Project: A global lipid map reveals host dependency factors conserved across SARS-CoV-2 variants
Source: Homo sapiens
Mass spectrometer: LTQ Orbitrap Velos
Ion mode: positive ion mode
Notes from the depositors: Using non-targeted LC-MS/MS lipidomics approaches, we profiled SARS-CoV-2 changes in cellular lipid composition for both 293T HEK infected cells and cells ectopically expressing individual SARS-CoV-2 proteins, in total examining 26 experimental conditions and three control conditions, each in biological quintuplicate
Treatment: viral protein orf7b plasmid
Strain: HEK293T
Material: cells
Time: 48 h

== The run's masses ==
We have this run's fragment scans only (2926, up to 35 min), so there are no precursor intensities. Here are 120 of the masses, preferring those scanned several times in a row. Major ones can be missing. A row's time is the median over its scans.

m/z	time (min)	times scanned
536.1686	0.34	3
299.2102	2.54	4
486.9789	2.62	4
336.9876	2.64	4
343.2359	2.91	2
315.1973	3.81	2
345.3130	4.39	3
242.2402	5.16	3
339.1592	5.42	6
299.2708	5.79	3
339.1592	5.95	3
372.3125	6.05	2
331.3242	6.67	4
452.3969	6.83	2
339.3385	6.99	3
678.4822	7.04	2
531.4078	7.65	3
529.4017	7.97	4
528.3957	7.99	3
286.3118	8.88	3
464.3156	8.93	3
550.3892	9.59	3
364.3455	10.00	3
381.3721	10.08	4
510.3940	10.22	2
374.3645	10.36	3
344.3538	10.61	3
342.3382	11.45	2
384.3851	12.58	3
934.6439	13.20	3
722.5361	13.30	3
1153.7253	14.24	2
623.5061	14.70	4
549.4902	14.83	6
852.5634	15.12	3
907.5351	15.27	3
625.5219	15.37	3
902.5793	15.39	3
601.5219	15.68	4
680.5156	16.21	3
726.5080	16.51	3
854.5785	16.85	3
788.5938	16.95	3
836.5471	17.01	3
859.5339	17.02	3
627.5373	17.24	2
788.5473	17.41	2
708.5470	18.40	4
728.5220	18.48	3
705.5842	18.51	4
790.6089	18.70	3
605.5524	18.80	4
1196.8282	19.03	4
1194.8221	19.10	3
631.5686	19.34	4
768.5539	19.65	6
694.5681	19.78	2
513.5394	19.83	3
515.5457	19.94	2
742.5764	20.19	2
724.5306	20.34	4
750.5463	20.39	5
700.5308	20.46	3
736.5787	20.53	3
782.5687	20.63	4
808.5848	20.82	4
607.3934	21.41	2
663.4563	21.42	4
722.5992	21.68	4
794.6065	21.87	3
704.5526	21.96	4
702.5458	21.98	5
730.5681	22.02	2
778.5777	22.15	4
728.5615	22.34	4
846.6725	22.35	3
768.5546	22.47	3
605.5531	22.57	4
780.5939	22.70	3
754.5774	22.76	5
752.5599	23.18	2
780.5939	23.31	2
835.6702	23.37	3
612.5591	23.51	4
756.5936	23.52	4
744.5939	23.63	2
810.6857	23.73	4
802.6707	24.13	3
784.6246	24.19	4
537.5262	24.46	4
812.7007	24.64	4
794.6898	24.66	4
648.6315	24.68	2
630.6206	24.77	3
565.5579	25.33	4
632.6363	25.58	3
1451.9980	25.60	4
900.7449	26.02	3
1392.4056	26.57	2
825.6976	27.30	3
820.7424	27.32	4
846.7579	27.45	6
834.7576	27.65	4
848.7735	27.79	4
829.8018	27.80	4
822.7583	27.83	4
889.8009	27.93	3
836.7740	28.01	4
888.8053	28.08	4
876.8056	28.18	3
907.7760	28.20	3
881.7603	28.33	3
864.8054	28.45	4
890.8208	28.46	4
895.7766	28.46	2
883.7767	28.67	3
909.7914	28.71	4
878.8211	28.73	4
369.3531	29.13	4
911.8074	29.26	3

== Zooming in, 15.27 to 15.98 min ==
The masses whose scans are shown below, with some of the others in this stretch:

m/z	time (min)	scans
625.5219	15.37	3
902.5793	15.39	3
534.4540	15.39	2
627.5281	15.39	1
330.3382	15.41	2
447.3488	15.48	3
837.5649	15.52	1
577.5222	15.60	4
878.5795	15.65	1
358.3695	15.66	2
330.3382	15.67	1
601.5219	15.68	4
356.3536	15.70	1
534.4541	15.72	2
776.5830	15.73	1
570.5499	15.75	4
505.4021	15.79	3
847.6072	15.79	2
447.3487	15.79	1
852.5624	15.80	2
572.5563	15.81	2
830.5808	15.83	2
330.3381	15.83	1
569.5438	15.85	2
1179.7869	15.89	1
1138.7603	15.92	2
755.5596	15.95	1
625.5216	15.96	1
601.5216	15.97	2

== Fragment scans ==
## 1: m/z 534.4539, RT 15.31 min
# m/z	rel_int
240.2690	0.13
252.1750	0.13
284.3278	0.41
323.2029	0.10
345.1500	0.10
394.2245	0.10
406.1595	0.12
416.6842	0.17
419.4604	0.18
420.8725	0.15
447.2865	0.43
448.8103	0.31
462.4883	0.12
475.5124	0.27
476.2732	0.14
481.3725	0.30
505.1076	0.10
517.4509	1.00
Best ion formula, uncertain: C33H60NO4+. Some main peaks are unassigned, so the spectrum may be mixed.

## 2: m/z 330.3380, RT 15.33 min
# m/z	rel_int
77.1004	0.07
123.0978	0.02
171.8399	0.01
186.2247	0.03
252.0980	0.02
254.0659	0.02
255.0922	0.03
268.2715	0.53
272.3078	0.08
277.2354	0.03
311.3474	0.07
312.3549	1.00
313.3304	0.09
Best ion formula, uncertain: C20H44NO2+. Some main peaks are unassigned, so the spectrum may be mixed.

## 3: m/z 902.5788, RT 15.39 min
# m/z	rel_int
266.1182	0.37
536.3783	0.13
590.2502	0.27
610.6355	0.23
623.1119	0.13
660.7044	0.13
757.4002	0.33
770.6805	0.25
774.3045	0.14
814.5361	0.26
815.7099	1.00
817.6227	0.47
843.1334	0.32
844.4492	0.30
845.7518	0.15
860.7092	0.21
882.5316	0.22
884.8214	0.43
Best ion formula, uncertain: C47H85NO13P+. Some main peaks are unassigned, so the spectrum may be mixed.

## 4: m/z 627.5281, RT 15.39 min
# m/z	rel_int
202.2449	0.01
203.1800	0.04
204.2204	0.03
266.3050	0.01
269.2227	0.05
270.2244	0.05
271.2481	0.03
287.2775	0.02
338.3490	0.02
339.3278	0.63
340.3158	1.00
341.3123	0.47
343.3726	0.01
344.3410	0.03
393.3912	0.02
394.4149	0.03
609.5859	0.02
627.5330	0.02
Best ion formula, uncertain: C41H69O4+. The selected precursor is its M+2 isotope peak.

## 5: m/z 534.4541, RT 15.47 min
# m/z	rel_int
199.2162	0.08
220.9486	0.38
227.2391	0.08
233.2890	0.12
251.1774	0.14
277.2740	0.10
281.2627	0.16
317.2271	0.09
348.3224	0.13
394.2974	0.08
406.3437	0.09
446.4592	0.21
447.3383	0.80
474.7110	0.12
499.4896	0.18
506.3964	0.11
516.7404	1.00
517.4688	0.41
Best ion formula, uncertain: C33H60NO4+. Some main peaks are unassigned, so the spectrum may be mixed.

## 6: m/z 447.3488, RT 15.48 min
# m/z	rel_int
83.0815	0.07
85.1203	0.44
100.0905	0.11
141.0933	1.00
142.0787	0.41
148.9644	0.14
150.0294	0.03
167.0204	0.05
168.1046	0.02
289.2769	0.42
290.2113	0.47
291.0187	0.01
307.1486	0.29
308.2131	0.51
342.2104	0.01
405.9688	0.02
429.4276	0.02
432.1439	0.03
Best ion formula, uncertain: C28H47O4+. This scan alone may not settle the call. Some main peaks are unassigned, so the spectrum may be mixed.

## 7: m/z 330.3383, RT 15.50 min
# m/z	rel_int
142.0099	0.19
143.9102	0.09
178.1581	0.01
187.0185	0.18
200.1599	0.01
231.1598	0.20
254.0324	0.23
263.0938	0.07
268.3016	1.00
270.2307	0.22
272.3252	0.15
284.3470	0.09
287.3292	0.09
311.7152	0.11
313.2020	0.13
Composition C20H44NO2+; not identified further. Some main peaks are unassigned, so the spectrum may be mixed.

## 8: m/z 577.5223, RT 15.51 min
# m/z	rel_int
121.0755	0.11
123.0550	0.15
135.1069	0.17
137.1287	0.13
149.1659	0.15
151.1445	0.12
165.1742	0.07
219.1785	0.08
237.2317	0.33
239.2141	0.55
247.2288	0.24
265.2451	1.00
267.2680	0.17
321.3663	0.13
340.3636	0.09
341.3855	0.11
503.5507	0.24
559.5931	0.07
Composition C37H69O4+; not identified further. This scan alone may not settle the call. Some main peaks are unassigned, so the spectrum may be mixed.

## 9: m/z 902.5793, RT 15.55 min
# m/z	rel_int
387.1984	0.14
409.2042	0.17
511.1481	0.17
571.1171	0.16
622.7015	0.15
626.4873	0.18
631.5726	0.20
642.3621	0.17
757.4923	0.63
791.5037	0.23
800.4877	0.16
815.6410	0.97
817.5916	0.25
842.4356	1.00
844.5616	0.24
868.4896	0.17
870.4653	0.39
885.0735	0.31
Best ion formula, uncertain: C47H85NO13P+. Some main peaks are unassigned, so the spectrum may be mixed.

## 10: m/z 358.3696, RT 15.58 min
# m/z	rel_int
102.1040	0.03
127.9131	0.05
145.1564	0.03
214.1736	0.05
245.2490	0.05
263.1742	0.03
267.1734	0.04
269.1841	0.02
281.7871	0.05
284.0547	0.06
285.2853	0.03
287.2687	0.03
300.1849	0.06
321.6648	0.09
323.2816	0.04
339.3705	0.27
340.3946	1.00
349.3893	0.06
Best ion formula, uncertain: C22H48NO2+.

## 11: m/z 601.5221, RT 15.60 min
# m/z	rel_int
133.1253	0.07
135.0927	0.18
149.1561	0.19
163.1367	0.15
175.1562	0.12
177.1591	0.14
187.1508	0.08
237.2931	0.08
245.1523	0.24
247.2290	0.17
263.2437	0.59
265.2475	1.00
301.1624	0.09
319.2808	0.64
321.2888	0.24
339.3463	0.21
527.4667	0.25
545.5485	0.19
Best ion formula, uncertain: C39H69O4+. Some main peaks are unassigned, so the spectrum may be mixed.

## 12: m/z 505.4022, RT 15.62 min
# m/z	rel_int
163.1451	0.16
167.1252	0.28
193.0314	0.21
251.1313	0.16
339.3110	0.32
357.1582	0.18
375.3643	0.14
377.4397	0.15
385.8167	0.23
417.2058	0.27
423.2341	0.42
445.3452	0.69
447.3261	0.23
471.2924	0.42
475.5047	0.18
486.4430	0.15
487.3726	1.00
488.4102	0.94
Best ion formula, uncertain: C30H53N2O4+. This scan alone may not settle the call. Some main peaks are unassigned, so the spectrum may be mixed.

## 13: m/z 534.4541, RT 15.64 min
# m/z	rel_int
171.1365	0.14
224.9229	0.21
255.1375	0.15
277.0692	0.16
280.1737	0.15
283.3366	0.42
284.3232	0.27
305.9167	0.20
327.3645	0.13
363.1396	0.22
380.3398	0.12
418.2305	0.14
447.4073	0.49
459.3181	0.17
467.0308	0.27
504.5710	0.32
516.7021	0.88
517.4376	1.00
Best ion formula, uncertain: C33H60NO4+. Some main peaks are unassigned, so the spectrum may be mixed.

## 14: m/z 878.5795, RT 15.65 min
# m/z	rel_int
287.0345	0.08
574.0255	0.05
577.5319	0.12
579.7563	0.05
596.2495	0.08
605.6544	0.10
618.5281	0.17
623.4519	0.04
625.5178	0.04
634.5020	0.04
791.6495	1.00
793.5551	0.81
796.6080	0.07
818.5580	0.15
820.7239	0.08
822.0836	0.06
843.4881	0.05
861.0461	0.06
Best ion formula, uncertain: C45H85NO13P+. This scan alone may not settle the call.

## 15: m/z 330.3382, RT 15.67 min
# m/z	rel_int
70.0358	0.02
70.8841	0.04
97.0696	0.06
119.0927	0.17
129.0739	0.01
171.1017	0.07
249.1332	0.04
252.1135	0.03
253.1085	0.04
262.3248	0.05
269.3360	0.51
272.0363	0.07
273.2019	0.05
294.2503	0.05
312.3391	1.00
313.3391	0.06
Best ion formula, uncertain: C20H44NO2+. Some main peaks are unassigned, so the spectrum may be mixed.

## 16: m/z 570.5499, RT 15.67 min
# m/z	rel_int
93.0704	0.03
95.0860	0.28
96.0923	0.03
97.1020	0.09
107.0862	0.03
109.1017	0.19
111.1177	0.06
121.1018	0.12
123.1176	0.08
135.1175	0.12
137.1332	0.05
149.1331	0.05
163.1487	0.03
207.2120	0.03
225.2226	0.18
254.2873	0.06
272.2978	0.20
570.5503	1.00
By mass alone: 163.1487 C12H19+, 149.1331 C11H17+, 137.1332 C10H17+, 135.1175 C10H15+, 123.1176 C9H15+, 121.1018 C9H13+, 111.1177 C8H15+, 109.1017 C8H13+, 107.0862 C8H11+, 97.1020 C7H13+, 95.0860 C7H11+, 93.0704 C7H9+.

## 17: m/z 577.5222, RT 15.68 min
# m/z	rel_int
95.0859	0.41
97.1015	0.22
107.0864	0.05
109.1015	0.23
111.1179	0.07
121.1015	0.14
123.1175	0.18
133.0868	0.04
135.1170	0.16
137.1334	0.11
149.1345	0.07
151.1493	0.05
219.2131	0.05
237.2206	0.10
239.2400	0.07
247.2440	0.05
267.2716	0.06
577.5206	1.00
C37H69O4+; most likely C37H70O5 as [M+H-H2O]+. No structure assigned. (p = 0.92).
Assigned peaks:
- 95.0859 = C7H11+
- 97.1015 = C7H13+
- 107.0864 = C8H11+
- 109.1015 = C8H13+
- 111.1179 = C8H15+
- 121.1015 = C9H13+
- 123.1175 = C9H15+
- 135.1170 = C10H15+
- 137.1334 = C10H17+
- 151.1493 = C11H19+
- 247.2440 = C18H31+
- 577.5206 = C37H69O4+ (precursor)

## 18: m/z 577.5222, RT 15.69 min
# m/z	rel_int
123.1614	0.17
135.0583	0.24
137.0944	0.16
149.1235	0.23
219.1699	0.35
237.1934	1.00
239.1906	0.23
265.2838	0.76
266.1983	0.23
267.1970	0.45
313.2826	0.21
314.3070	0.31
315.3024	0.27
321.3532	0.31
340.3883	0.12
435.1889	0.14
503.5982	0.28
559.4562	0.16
Composition C37H69O4+; not identified further. This scan alone may not settle the call. Some main peaks are unassigned, so the spectrum may be mixed.

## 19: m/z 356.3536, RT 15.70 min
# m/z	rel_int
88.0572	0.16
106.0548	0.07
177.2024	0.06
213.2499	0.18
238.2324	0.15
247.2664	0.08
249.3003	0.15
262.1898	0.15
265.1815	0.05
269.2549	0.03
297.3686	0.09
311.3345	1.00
Composition C22H46NO2+; not identified further. Some main peaks are unassigned, so the spectrum may be mixed.

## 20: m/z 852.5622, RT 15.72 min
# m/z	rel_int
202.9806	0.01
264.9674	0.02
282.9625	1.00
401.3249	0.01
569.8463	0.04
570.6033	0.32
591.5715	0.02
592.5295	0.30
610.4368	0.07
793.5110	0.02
Best ion formula, uncertain: C43H83NO13P+. This scan alone may not settle the call.

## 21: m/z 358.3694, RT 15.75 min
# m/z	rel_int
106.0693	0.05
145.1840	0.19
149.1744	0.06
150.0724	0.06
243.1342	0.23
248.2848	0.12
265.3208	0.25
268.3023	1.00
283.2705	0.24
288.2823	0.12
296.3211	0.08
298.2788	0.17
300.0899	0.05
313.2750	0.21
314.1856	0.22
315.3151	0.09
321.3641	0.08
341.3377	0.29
Composition C22H48NO2+; not identified further.

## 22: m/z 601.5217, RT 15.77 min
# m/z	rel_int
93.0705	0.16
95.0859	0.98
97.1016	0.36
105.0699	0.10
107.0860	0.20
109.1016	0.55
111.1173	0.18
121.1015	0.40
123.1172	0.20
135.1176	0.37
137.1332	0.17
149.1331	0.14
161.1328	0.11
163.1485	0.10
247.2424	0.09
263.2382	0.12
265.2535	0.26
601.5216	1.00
C39H69O4+; most likely C39H70O5 as [M+H-H2O]+. No structure assigned. (p = 0.82).
Assigned peaks:
- 93.0705 = C7H9+
- 95.0859 = C7H11+
- 97.1016 = C7H13+
- 105.0699 = C8H9+
- 107.0860 = C8H11+
- 109.1016 = C8H13+
- 111.1173 = C8H15+
- 121.1015 = C9H13+
- 123.1172 = C9H15+
- 135.1176 = C10H15+
- 137.1332 = C10H17+
- 149.1331 = C11H17+
- 161.1328 = C12H17+
- 163.1485 = C12H19+
- 247.2424 = C18H31+
- 263.2382 = C18H31O+
- 265.2535 = C18H33O+
- 601.5216 = C39H69O4+ (precursor)

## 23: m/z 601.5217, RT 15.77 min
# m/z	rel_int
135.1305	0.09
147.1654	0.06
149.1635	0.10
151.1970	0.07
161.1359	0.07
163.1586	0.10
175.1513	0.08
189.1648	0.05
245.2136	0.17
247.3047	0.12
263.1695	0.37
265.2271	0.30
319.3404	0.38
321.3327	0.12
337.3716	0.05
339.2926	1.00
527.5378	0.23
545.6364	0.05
Best ion formula, uncertain: C39H69O4+. Some main peaks are unassigned, so the spectrum may be mixed.

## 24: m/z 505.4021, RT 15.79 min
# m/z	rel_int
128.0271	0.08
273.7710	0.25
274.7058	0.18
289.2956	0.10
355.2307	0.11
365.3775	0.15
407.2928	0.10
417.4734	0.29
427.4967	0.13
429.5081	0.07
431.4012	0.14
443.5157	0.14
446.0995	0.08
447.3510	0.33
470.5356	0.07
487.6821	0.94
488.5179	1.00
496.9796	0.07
Best ion formula, uncertain: C30H53N2O4+. This scan alone may not settle the call. Some main peaks are unassigned, so the spectrum may be mixed.

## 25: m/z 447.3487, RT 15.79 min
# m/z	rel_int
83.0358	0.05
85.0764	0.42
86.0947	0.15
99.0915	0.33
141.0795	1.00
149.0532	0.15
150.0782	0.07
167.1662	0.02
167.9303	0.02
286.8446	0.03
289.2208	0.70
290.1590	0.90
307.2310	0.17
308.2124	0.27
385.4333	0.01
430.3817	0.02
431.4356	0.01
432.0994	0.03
By mass alone: 150.0782 C6H8N5+, 85.0764 C4H9N2+.

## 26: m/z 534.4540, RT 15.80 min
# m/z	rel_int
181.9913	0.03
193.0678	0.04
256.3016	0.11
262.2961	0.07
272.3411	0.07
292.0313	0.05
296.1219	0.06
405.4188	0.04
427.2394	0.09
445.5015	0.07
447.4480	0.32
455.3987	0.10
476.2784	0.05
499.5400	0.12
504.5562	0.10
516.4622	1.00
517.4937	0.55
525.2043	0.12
Best ion formula, uncertain: C33H60NO4+. This scan alone may not settle the call. Some main peaks are unassigned, so the spectrum may be mixed.

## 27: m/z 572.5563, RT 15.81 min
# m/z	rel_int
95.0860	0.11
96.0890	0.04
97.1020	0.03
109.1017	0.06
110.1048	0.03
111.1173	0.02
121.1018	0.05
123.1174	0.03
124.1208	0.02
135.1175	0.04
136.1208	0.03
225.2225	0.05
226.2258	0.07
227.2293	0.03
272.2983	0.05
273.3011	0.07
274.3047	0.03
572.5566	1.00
By mass alone: 135.1175 C10H15+, 123.1174 C9H15+, 121.1018 C9H13+, 111.1173 C8H15+, 109.1017 C8H13+, 97.1020 C7H13+, 95.0860 C7H11+.

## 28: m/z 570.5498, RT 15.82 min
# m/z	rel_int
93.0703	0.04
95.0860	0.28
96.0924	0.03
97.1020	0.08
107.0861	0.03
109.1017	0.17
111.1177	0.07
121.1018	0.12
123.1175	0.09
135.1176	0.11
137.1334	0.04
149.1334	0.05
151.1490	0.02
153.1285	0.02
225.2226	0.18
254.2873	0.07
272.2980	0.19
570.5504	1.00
By mass alone: 153.1285 C10H17O+, 151.1490 C11H19+, 149.1334 C11H17+, 137.1334 C10H17+, 135.1176 C10H15+, 123.1175 C9H15+, 121.1018 C9H13+, 111.1177 C8H15+, 109.1017 C8H13+, 107.0861 C8H11+, 97.1020 C7H13+, 95.0860 C7H11+, 93.0703 C7H9+.

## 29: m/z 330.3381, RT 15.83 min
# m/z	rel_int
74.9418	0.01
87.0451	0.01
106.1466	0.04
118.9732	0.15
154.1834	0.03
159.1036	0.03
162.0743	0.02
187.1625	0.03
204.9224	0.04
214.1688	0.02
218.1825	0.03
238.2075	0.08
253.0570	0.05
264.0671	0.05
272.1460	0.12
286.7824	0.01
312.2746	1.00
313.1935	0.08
Best ion formula, uncertain: C20H44NO2+. Some main peaks are unassigned, so the spectrum may be mixed.

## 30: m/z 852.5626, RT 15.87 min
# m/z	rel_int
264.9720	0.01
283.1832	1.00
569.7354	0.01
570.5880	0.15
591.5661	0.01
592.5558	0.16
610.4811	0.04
Tentatively the lipid PI 34:2 (C43H79O13P, [M+NH4]+). This scan alone may not settle the call. (p = 0.66)

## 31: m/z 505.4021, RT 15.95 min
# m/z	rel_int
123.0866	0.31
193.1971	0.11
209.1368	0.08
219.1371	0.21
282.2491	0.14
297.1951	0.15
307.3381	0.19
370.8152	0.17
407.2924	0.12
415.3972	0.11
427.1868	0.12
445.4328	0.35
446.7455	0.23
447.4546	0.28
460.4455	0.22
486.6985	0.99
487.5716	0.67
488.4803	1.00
Best ion formula, uncertain: C30H53N2O4+. This scan alone may not settle the call. Some main peaks are unassigned, so the spectrum may be mixed.

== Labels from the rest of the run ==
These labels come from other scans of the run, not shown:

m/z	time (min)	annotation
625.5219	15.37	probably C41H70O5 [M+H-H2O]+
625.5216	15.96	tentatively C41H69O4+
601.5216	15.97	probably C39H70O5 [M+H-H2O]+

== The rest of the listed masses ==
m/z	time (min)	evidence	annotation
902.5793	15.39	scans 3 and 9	tentatively C47H85NO13P+ (the spectrum may be mixed)
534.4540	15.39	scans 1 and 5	tentatively C33H60NO4+ (the spectrum may be mixed)
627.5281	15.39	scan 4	perhaps an isotope peak of C41H69O4+
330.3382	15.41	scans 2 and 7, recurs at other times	tentatively C20H44NO2+ (the spectrum may be mixed) (perhaps background, or a peak's tail)
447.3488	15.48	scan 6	tentatively C28H47O4+ (the spectrum may be mixed)
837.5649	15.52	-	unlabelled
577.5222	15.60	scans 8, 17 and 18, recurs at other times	probably C37H70O5 [M+H-H2O]+ (perhaps background, or a peak's tail)
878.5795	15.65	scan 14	tentatively C45H85NO13P+
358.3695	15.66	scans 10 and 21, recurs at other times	tentatively C22H48NO2+ (perhaps background, or a peak's tail)
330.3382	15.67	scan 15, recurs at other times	tentatively C20H44NO2+ (the spectrum may be mixed) (perhaps background, or a peak's tail)
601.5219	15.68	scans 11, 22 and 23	probably C39H70O5 [M+H-H2O]+
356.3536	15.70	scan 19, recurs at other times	probably C22H46NO2+ (the spectrum may be mixed) (perhaps background, or a peak's tail)
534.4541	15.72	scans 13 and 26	tentatively C33H60NO4+ (the spectrum may be mixed)
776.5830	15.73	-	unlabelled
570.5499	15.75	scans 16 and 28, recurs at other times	unlabelled (perhaps background, or a peak's tail)
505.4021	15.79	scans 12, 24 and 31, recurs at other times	tentatively C30H53N2O4+ (the spectrum may be mixed) (perhaps background, or a peak's tail)
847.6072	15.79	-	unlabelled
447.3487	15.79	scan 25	unlabelled
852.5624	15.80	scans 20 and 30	tentatively PI 34:2, C43H79O13P [M+NH4]+
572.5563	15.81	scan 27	unlabelled
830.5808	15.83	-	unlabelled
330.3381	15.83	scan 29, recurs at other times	tentatively C20H44NO2+ (the spectrum may be mixed) (perhaps background, or a peak's tail)
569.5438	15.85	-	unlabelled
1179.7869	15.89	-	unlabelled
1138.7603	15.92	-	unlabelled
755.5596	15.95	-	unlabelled